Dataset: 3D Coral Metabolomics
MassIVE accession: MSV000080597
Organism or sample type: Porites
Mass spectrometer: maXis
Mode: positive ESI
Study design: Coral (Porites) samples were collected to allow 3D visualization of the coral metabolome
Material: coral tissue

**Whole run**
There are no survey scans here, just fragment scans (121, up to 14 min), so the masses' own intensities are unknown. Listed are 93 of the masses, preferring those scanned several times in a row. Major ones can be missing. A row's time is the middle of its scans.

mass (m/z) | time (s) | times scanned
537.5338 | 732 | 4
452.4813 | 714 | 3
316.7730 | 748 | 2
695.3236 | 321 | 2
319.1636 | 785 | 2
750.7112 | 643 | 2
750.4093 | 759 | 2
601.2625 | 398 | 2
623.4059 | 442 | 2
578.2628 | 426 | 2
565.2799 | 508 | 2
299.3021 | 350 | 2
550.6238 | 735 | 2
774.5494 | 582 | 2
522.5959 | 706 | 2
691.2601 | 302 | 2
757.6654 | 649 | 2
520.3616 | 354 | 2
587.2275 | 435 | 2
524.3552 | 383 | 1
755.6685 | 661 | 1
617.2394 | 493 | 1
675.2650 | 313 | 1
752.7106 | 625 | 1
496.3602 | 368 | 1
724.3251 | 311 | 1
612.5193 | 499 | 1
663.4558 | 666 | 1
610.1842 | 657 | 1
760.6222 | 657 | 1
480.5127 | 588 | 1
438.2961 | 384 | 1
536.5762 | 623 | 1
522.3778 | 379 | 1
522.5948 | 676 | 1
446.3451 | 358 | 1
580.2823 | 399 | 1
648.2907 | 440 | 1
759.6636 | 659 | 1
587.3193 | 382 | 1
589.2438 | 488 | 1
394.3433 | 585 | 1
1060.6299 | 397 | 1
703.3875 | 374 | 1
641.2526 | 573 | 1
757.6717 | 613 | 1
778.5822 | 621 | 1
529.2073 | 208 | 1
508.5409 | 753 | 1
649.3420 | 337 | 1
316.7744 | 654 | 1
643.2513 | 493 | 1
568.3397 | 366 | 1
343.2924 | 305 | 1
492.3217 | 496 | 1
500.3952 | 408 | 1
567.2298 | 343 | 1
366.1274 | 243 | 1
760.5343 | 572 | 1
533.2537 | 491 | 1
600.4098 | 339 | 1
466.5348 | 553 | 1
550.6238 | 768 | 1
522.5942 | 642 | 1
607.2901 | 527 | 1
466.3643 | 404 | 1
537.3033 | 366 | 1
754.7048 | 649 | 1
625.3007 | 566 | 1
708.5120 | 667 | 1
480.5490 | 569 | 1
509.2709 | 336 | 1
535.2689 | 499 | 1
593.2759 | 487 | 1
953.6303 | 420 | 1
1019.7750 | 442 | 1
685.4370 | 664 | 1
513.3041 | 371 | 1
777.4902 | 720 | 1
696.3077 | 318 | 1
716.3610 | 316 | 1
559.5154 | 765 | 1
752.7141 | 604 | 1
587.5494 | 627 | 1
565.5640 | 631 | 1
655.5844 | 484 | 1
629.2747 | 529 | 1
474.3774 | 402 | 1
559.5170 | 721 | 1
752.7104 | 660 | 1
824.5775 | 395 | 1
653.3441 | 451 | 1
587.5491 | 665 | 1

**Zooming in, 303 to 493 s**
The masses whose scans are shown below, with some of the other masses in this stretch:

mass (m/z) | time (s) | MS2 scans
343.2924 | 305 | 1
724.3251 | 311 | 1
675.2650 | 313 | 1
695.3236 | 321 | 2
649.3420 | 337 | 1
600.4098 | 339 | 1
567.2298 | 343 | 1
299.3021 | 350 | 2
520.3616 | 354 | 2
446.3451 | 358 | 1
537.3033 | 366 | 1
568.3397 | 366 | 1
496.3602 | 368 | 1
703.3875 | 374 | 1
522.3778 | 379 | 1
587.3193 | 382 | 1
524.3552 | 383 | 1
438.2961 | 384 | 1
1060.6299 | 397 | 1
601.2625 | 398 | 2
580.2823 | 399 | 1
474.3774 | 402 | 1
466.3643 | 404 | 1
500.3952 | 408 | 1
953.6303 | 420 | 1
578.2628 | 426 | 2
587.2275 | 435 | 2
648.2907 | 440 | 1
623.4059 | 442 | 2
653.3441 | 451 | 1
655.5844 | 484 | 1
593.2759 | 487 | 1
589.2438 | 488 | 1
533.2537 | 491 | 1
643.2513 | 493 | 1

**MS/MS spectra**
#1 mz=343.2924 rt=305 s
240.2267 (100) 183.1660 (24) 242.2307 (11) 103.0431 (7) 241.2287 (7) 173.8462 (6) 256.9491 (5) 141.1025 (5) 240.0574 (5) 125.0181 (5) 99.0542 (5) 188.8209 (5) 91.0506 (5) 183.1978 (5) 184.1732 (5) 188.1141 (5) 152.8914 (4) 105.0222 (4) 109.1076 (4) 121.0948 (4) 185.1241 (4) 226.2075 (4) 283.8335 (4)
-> The ion is C19H39N2O3+. This scan alone may not settle the call. Much of the strong signal is not assigned to this ion.

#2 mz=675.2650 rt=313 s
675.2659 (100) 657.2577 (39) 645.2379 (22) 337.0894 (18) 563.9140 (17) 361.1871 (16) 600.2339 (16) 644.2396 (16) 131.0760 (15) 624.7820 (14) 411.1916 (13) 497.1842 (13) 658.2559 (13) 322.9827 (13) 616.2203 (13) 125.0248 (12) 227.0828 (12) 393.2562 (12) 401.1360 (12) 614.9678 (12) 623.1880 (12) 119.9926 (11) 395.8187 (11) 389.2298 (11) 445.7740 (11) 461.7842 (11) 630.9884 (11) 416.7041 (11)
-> Neutral losses: H2O to 657.2577, C2H5NO2 to 600.2339.

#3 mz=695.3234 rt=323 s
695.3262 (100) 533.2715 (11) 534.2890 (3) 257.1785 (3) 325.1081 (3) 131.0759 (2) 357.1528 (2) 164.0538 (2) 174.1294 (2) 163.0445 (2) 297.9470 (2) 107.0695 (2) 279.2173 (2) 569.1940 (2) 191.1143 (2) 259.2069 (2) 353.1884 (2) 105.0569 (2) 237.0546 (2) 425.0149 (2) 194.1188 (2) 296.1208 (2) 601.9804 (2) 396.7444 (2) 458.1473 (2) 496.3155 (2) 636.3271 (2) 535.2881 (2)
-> Neutral losses: C6H10O5 to 533.2715. Fragments with one fitting formula: 107.0695 C4H11O3+.

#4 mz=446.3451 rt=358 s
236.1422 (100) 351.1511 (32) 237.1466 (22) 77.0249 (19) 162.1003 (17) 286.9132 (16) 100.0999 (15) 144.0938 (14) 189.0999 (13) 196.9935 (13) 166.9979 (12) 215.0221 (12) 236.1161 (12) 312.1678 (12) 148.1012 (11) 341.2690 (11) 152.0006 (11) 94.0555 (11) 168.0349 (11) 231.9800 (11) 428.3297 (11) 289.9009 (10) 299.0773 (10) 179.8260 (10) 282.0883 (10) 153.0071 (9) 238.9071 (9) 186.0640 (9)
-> Ion formula probably C24H48NO6+. This scan alone may not settle the call.

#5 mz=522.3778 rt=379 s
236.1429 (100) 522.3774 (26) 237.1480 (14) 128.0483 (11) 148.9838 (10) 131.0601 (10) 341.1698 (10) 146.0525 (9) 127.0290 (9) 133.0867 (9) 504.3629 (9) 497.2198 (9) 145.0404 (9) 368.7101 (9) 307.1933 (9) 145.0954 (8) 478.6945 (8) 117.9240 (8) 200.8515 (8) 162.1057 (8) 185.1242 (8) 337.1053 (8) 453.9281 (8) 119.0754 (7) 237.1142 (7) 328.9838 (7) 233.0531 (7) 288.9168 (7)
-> Ion formula probably C30H52NO6+. Confidence 0.65.
Peak assignments:
128.0483: C9H6N+
236.1429: C17H18N+
522.3774: C30H52NO6+ (precursor)

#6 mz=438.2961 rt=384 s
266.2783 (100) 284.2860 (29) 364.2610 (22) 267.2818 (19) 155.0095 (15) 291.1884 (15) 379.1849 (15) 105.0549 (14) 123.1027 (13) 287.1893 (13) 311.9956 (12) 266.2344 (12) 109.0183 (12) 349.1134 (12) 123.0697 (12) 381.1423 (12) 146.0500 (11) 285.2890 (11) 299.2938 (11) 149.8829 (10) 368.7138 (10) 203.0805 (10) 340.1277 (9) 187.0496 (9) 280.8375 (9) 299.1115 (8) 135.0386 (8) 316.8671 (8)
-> Ion formula probably C21H45NO6P+. This scan alone may not settle the call.

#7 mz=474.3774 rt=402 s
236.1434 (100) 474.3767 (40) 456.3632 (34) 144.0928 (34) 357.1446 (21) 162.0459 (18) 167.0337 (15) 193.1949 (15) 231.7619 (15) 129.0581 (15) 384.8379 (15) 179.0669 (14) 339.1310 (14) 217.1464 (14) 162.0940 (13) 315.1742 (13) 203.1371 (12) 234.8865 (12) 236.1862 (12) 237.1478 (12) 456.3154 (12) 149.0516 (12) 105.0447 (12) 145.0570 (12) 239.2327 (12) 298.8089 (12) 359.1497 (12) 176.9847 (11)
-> Ion formula probably C26H52NO6+. This scan alone may not settle the call.

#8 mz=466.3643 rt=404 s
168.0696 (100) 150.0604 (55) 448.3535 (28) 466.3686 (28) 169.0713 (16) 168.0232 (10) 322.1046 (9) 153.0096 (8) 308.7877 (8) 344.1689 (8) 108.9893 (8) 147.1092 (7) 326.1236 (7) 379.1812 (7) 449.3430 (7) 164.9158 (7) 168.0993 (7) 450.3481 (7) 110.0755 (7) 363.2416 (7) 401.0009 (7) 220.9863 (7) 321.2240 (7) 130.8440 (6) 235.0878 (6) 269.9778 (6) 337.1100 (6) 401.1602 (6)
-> Ion formula probably C24H53NO5P+. This scan alone may not settle the call. Confidence 0.71.
Peak assignments:
448.3535: C24H51NO4P+
466.3686: C24H53NO5P+ (precursor)

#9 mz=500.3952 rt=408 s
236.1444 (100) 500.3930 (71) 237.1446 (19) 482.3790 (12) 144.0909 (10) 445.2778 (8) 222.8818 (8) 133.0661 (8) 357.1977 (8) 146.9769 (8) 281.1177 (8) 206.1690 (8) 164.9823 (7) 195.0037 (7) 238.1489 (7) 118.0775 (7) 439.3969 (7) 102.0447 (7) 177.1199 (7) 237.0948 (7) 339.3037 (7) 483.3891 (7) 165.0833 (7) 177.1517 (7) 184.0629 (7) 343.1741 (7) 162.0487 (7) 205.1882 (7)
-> Ion formula probably C28H54NO6+. Confidence 0.90.
Peak assignments:
236.1444: C17H18N+
339.3037: C25H39+

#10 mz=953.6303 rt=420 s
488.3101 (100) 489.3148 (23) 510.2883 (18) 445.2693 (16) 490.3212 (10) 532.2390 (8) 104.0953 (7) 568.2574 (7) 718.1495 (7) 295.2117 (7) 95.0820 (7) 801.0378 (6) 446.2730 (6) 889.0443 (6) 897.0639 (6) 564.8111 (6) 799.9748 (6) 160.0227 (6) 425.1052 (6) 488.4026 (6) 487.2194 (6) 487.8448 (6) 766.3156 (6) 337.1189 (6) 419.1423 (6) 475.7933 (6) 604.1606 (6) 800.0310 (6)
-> Tentatively the lipid LPE O-18:1 (C23H48NO6P, [2M+Na]+). Another ion of the same compound would help confirm this. Confidence 0.54.
Peak assignments:
295.2117: C14H31O6+

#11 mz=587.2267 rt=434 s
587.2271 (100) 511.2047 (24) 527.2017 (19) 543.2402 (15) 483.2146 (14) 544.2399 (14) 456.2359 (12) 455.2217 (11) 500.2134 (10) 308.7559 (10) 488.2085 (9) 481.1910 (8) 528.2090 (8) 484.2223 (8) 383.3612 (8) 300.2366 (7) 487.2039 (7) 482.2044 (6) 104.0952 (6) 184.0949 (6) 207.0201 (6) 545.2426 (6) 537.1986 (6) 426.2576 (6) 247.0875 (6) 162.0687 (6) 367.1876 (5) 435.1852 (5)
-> Neutral losses: CO2 to 543.2402.

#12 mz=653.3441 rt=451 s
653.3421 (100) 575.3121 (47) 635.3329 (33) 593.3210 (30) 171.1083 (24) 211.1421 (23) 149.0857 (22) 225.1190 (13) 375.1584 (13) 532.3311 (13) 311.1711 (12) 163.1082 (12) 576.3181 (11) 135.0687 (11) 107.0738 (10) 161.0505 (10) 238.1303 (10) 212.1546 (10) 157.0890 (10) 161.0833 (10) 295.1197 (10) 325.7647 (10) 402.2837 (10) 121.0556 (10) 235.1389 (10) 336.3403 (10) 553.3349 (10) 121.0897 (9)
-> Neutral losses: H2O to 635.3329, C2H4O2 to 593.3210. Ranked ion formulas (unconfirmed): C33H53N2O9S+ 0.19.

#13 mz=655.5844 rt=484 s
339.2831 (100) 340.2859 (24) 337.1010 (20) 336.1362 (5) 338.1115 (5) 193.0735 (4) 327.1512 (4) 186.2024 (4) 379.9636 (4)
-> Ion formula probably C38H80NaO6+. This scan alone may not settle the call. Much of the strong signal is not assigned to this ion.

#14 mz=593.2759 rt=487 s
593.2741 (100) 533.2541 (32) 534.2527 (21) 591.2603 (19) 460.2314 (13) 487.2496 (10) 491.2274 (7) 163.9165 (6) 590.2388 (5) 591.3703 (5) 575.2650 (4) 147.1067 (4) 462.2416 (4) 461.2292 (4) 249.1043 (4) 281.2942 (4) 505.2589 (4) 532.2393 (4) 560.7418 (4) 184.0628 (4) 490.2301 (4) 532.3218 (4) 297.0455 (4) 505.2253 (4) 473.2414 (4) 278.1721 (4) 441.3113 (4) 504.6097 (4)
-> Ion formula probably C35H37N4O5+. Confidence 0.78.
Peak assignments:
249.1043: C16H13N2O+
278.1721: C11H24N3O5+
461.2292: C29H33O5+
473.2414: C29H33N2O4+
490.2301: C28H32N3O5+
491.2274: C27H31N4O5+
505.2253: C31H29N4O3+
505.2589: C32H33N4O2+
533.2541: C33H33N4O3+
575.2650: C35H35N4O4+
593.2741: C35H37N4O5+ (precursor)

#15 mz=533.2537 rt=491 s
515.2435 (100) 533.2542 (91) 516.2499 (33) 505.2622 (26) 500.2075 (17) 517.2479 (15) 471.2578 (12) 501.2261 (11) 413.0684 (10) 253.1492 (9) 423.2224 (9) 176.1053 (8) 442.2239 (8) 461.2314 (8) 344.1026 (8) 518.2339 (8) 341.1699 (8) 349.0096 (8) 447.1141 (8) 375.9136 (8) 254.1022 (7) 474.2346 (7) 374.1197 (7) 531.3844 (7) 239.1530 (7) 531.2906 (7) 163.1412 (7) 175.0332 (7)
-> Neutral losses: H2O to 515.2435, CO to 505.2622, CH4O to 501.2261.

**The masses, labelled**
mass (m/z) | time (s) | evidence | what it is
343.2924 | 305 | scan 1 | probably C19H39N2O3+ (the spectrum may be mixed)
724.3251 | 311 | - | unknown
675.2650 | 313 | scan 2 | unknown
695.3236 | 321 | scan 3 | unknown
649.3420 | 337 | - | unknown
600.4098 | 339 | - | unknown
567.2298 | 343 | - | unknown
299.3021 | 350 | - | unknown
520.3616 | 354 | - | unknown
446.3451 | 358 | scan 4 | tentatively C24H48NO6+
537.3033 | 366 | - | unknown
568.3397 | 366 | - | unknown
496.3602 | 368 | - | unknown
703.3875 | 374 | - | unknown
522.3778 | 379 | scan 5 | tentatively C30H52NO6+
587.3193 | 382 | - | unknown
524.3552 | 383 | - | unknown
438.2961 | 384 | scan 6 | tentatively C21H45NO6P+
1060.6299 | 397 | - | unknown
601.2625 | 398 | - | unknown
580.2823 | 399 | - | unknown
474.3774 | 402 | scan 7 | tentatively C26H52NO6+
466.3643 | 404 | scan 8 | tentatively C24H53NO5P+
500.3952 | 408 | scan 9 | tentatively C28H54NO6+
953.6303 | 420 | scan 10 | tentatively LPE O-18:1, C23H48NO6P [2M+Na]+
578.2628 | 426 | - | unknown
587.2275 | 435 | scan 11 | unknown
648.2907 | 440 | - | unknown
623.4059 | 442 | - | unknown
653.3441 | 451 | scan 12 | unknown
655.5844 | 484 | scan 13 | tentatively C38H80NaO6+ (the spectrum may be mixed)
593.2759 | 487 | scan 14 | tentatively C35H37N4O5+
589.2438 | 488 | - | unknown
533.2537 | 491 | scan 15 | unknown
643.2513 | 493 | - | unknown